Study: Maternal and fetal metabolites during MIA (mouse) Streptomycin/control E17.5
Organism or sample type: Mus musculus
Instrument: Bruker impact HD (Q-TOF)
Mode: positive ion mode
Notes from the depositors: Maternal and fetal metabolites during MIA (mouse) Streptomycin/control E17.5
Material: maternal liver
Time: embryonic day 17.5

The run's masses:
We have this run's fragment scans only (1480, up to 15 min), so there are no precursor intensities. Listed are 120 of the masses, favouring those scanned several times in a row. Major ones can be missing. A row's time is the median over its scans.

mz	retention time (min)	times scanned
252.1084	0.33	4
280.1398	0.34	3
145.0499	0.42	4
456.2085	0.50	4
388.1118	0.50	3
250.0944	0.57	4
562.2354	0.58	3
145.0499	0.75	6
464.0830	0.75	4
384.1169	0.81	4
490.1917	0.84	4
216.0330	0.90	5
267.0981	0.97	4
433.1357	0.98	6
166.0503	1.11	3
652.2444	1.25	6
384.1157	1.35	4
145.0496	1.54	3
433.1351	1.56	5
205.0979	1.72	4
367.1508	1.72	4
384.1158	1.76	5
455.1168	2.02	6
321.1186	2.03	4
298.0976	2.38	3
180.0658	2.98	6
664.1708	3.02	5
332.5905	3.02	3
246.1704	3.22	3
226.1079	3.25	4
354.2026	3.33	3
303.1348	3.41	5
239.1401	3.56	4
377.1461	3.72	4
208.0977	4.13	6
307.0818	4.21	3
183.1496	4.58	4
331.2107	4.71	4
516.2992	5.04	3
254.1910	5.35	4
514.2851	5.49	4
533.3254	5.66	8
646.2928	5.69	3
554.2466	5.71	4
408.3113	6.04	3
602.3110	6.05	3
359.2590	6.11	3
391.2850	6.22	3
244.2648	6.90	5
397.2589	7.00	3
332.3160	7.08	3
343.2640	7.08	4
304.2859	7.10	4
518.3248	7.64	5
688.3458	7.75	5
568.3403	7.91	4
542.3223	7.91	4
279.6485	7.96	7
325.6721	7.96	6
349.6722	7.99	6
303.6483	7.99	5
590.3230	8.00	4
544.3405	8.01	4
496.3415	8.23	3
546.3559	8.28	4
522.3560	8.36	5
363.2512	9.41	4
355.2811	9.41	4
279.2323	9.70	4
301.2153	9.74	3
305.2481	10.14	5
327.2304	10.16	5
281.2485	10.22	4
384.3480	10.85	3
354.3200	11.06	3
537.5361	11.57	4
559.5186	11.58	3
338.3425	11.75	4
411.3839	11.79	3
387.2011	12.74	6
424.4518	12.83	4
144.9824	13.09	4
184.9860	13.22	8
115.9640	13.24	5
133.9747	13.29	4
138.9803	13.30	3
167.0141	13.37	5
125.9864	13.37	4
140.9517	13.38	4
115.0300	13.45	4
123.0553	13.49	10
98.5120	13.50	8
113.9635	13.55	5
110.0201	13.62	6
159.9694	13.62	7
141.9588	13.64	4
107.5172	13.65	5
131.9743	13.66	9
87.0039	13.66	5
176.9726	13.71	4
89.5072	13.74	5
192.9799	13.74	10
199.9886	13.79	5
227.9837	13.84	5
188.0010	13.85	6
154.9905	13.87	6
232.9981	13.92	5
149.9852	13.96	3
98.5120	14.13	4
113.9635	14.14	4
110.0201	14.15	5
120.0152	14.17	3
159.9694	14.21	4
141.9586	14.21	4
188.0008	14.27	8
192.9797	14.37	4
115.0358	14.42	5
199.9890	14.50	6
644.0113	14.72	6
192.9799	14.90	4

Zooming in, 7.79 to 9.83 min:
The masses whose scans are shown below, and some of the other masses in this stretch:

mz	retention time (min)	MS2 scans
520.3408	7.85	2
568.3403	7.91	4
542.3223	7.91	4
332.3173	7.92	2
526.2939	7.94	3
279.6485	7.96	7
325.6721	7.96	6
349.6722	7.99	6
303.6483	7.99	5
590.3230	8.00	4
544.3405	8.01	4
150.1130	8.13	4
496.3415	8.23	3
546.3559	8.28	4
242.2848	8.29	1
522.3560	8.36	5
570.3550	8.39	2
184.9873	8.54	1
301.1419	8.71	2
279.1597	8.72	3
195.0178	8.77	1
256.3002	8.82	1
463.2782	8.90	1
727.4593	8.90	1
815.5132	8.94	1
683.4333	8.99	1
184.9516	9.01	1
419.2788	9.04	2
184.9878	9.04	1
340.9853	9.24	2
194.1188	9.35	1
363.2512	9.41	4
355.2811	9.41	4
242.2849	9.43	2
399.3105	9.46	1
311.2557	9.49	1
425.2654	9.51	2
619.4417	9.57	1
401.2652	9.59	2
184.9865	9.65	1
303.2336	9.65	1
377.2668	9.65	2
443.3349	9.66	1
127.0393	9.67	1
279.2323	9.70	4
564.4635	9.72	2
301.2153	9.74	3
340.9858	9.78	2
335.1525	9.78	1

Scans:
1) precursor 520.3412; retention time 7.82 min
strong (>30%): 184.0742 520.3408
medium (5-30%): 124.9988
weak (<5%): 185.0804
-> Likely the lipid LPC 18:2 (C26H50NO7P, [M+H]+).
Fragment ions: m/z 124.9988 C2H6O4P+; m/z 184.0742 C5H15NO4P+; m/z 520.3408 C26H51NO7P+ precursor

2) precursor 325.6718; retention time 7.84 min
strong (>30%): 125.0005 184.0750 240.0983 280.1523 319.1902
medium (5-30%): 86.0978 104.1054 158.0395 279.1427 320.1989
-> Small ions: 86.0978 C5H12N+. Formula: undetermined. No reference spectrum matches.

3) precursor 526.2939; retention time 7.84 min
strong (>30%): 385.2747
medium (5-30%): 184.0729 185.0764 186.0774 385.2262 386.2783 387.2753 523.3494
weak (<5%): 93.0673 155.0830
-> The ion is C27H45NO7P+. Class: Glycerophospholipids.
Fragment ions: m/z 155.0830 C5H16O3P+; m/z 184.0729 C5H15NO4P+; m/z 385.2747 C25H37O3+ (C2H8NO4P lost)

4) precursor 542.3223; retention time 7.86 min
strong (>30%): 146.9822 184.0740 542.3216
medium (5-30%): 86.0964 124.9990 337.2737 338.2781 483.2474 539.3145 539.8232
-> Appears at about the same time as scan 1, and the two masses fit one molecule, C26H50NO7P, as [M+H]+ there and [M+Na]+ here. The ion is then C26H50NNaO7P+.
Fragment ions: m/z 86.0964 C5H12N+; m/z 146.9822 C2H5NaO4P+; m/z 483.2474 C23H41NaO7P+ (C3H9N lost); m/z 542.3216 C26H50NNaO7P+ precursor

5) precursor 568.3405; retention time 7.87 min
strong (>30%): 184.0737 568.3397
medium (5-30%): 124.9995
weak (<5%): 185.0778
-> Likely the lipid LPC 22:6 (C30H50NO7P, [M+H]+).
Fragment ions: m/z 124.9995 C2H6O4P+; m/z 184.0737 C5H15NO4P+; m/z 568.3397 C30H51NO7P+ precursor

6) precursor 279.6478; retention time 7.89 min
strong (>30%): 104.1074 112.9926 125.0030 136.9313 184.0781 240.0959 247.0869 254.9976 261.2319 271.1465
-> Formula: undetermined. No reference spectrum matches.

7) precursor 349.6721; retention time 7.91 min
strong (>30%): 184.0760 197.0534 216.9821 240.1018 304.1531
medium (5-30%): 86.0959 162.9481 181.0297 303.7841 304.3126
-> Small ions: 86.0959 C5H12N+. Formula: undetermined. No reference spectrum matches.

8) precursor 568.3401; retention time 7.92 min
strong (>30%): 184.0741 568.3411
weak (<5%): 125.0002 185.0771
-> Likely the lipid LPC 22:6 (C30H50NO7P, [M+H]+).
Fragment ions: m/z 125.0002 C2H6O4P+; m/z 184.0741 C5H15NO4P+; m/z 568.3411 C30H51NO7P+ precursor

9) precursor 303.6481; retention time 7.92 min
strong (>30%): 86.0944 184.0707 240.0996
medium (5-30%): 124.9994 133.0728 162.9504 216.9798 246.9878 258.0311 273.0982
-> Formula: undetermined. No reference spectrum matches.

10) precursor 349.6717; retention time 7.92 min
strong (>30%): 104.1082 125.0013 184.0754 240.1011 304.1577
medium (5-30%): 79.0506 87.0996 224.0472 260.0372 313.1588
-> Small ions: 104.1082 C5H14NO+. Formula: undetermined. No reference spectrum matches.

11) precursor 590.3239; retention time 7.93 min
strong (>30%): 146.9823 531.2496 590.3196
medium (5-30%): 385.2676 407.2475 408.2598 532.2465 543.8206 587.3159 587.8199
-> Tentatively the lipid LPC 22:6 (C30H50NO7P, [M+Na]+).
Fragment ions: m/z 146.9823 C2H5NaO4P+; m/z 531.2496 C27H41NaO7P+ (C3H9N lost); m/z 532.2465 C26H40NNaO7P+ (C4H10 lost); m/z 590.3196 C30H50NNaO7P+ precursor

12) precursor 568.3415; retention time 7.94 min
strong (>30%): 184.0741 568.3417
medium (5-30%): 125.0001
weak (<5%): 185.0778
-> Likely the lipid LPC 22:6 (C30H50NO7P, [M+H]+).
Fragment ions: m/z 125.0001 C2H6O4P+; m/z 184.0741 C5H15NO4P+; m/z 568.3417 C30H51NO7P+ precursor

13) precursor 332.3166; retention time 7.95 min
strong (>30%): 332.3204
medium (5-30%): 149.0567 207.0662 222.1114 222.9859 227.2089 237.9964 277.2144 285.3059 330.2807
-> Formula: undetermined. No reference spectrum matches.

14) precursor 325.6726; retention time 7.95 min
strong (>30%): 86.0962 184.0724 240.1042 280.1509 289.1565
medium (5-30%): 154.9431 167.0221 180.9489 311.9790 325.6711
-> Small ions: 86.0962 C5H12N+. Formula: undetermined. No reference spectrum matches.

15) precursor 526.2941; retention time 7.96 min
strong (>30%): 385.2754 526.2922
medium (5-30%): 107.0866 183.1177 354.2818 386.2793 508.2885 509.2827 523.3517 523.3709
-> Fragments are those of a lysophosphatidylethanolamine. Mass fits LPE 22:6, C27H44NO7P, as [M+H]+.
Fragment ions: m/z 107.0866 C8H11+; m/z 183.1177 C14H15+; m/z 354.2818 C24H36NO+ (C3H9O6P lost); m/z 385.2754 C25H37O3+ (C2H8NO4P lost); m/z 526.2922 C27H45NO7P+ precursor

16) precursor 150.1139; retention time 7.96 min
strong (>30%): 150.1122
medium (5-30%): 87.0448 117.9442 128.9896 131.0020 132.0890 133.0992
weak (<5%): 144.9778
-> Tentative composition C6H16NO3+. This scan alone may not settle the call.

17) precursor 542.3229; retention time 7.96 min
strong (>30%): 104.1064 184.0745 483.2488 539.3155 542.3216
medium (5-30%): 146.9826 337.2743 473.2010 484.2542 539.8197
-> Comes out with scan 1, and together they fit one molecule, C26H50NO7P, as [M+H]+ there and [M+Na]+ here. So this ion is probably C26H50NNaO7P+.
Fragment ions: m/z 104.1064 C5H14NO+; m/z 146.9826 C2H5NaO4P+; m/z 483.2488 C23H41NaO7P+ (C3H9N lost)

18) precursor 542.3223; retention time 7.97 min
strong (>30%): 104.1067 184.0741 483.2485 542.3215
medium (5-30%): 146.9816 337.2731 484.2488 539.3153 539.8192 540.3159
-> Appears at about the same time as scan 1, and together they fit one molecule, C26H50NO7P, as [M+H]+ there and [M+Na]+ here. The ion is then C26H50NNaO7P+.
Fragment ions: m/z 104.1067 C5H14NO+; m/z 146.9816 C2H5NaO4P+; m/z 483.2485 C23H41NaO7P+ (C3H9N lost); m/z 542.3215 C26H50NNaO7P+ precursor

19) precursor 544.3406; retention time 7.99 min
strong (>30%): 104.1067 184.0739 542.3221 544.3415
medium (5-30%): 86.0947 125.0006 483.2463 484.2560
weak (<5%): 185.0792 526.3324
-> [M+H]+ of LPC 20:4, C28H50NO7P.
Fragment ions: m/z 104.1067 C5H14NO+; m/z 125.0006 C2H6O4P+; m/z 184.0739 C5H15NO4P+; m/z 526.3324 C28H49NO6P+ (H2O lost); m/z 544.3415 C28H51NO7P+ precursor

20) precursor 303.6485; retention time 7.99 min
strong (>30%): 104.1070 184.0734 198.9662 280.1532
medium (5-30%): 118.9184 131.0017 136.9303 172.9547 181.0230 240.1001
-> Formula: undetermined. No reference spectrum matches.

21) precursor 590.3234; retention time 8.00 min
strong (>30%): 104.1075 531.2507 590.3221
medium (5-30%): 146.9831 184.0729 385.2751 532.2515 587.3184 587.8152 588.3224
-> Likely the lipid LPC 22:6 (C30H50NO7P, [M+Na]+).
Fragment ions: m/z 104.1075 C5H14NO+; m/z 146.9831 C2H5NaO4P+; m/z 531.2507 C27H41NaO7P+ (C3H9N lost); m/z 590.3221 C30H50NNaO7P+ precursor

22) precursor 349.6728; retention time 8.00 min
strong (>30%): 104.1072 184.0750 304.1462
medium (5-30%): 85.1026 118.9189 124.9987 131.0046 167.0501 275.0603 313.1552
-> Small ions: 104.1072 C5H14NO+, 85.1026 C6H13+. Formula: undetermined. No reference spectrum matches.

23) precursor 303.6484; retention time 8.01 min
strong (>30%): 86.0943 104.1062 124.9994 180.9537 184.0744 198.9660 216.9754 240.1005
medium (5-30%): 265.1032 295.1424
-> Formula: undetermined. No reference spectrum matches.

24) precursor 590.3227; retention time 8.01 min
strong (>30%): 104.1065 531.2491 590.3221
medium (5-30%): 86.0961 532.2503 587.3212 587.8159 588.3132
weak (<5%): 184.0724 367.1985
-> Likely the lipid LPC 22:6 (C30H50NO7P, [M+Na]+). This scan alone may not settle the call.
Fragment ions: m/z 86.0961 C5H12N+; m/z 104.1065 C5H14NO+; m/z 531.2491 C27H41NaO7P+ (C3H9N lost); m/z 590.3221 C30H50NNaO7P+ precursor

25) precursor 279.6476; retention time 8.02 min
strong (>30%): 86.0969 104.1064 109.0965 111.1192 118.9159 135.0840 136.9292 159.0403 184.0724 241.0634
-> Formula: undetermined. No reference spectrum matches.

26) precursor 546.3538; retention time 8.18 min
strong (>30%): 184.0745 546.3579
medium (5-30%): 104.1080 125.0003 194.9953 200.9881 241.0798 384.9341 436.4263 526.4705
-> Fragments are those of a lysophosphatidylcholine. Mass fits LPC 20:3, C28H52NO7P, as [M+H]+.
Fragment ions: m/z 104.1080 C5H14NO+; m/z 125.0003 C2H6O4P+; m/z 184.0745 C5H15NO4P+; m/z 546.3579 C28H53NO7P+ precursor

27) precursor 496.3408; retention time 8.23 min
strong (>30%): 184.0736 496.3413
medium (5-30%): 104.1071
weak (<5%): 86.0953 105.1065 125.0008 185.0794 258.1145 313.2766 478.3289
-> Lipid: LPC 16:0 (C24H50NO7P, [M+H]+). The spectrum gives chain length, not branching or attachment site.
Fragment ions: m/z 86.0953 C5H12N+; m/z 104.1071 C5H14NO+; m/z 125.0008 C2H6O4P+; m/z 184.0736 C5H15NO4P+; m/z 478.3289 C24H49NO6P+ (H2O lost); m/z 496.3413 C24H51NO7P+ precursor

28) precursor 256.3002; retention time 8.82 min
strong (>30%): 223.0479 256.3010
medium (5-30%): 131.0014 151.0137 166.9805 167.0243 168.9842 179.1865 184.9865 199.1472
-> Tentative composition C17H38N+.

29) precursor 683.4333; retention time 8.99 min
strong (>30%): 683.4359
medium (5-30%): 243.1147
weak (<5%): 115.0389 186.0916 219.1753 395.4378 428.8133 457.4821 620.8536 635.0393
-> Tentative composition C35H64NaO11+. Another ion of the same compound would help confirm this.

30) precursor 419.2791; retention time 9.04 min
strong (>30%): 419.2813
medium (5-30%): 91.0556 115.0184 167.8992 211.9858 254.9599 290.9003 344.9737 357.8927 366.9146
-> Tentative composition C25H39O5+.

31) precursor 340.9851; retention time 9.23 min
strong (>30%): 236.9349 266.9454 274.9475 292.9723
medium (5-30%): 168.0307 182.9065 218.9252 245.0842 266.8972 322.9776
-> Formula: undetermined. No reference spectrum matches.

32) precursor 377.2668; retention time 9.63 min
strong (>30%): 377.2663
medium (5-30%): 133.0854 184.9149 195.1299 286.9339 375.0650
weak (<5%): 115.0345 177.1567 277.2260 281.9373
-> The ion is C21H38NaO4+. Another ion of the same compound would help confirm this.

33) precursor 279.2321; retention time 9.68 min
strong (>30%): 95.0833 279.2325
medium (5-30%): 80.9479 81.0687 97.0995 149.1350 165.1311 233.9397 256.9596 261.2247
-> The ion is C18H31O2+. Much of the strong signal is not assigned to this ion.

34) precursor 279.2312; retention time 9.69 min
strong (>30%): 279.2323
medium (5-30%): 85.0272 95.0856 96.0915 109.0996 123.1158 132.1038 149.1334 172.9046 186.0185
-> Tentative composition C18H31O2+.

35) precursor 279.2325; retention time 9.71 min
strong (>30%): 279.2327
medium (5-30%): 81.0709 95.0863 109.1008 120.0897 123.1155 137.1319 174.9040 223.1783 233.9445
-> The ion is C18H31O2+.

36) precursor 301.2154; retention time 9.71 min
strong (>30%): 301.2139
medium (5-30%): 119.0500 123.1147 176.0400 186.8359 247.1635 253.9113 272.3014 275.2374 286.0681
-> The ion is C18H30NaO2+. Another ion of the same compound would help confirm this.

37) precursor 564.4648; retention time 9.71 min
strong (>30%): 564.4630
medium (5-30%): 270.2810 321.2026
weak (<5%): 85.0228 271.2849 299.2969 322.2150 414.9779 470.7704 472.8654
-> Tentative formulas, best first: C34H62NO5+ 0.19. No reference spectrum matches.

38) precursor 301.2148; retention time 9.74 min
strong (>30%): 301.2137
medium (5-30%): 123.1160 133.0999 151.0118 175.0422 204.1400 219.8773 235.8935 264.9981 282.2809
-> Tentative composition C18H30NaO2+. Another ion of the same compound would help confirm this.

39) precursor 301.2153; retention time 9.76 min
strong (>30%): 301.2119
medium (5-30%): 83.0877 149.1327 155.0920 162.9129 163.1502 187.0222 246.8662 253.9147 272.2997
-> The ion is C18H30NaO2+. Another ion of the same compound would help confirm this.

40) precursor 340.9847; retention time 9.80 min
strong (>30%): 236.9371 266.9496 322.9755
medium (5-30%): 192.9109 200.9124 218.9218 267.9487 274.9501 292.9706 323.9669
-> Losses from the precursor: H2O to 322.9755. Formula: undetermined. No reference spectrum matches.

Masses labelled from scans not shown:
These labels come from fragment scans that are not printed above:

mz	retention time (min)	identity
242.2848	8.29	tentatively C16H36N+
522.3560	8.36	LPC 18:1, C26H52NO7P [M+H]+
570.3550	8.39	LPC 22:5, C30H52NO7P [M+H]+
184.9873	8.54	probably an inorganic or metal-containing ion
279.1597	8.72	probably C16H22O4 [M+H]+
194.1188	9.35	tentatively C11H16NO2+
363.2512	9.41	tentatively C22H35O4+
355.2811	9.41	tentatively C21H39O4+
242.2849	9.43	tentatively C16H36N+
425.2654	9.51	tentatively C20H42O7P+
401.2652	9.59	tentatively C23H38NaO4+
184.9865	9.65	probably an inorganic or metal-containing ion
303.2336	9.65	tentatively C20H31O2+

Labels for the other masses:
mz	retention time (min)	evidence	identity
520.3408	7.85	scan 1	likely LPC 18:2, C26H50NO7P [M+H]+
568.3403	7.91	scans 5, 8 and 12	likely LPC 22:6, C30H50NO7P [M+H]+
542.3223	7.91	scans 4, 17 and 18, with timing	probably [M+Na]+ of the molecule that gives 520.3408 (likely LPC 18:2)
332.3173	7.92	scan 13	unknown
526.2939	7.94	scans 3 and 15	LPE 22:6, C27H44NO7P [M+H]+
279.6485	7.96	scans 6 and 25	unknown
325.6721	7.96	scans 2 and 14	unknown
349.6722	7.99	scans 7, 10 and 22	unknown
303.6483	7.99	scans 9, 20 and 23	unknown
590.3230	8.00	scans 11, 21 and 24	likely LPC 22:6, C30H50NO7P [M+Na]+
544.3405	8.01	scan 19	LPC 20:4, C28H50NO7P [M+H]+
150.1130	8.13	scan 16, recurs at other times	tentatively C6H16NO3+ (perhaps background, or a peak's tail)
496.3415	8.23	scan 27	LPC 16:0, C24H50NO7P [M+H]+
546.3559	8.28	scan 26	LPC 20:3, C28H52NO7P [M+H]+
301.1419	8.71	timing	probably [M+Na]+ of the molecule that gives 279.1597 (C16H22O4)
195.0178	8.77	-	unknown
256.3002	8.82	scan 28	tentatively C17H38N+
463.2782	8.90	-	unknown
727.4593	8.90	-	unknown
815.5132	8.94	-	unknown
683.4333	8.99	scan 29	tentatively C35H64NaO11+
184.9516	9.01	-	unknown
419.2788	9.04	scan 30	tentatively C25H39O5+
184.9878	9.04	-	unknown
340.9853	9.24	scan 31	unknown
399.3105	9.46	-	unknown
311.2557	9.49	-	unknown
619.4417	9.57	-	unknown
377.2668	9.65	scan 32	probably C21H38NaO4+
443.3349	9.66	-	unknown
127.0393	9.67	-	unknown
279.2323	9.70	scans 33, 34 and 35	probably C18H31O2+ (the spectrum may be mixed)
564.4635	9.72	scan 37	unknown
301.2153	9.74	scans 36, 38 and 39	probably C18H30NaO2+
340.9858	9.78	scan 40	unknown
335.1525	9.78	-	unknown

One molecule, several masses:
- At 7.85 min, 2 masses probably come from one molecule, likely LPC 18:2 (C26H50NO7P): 520.3408 [M+H]+ and 542.3223 [M+Na]+.
- At 8.72 min, 2 masses probably come from one molecule, C16H22O4: 279.1597 [M+H]+ and 301.1419 [M+Na]+.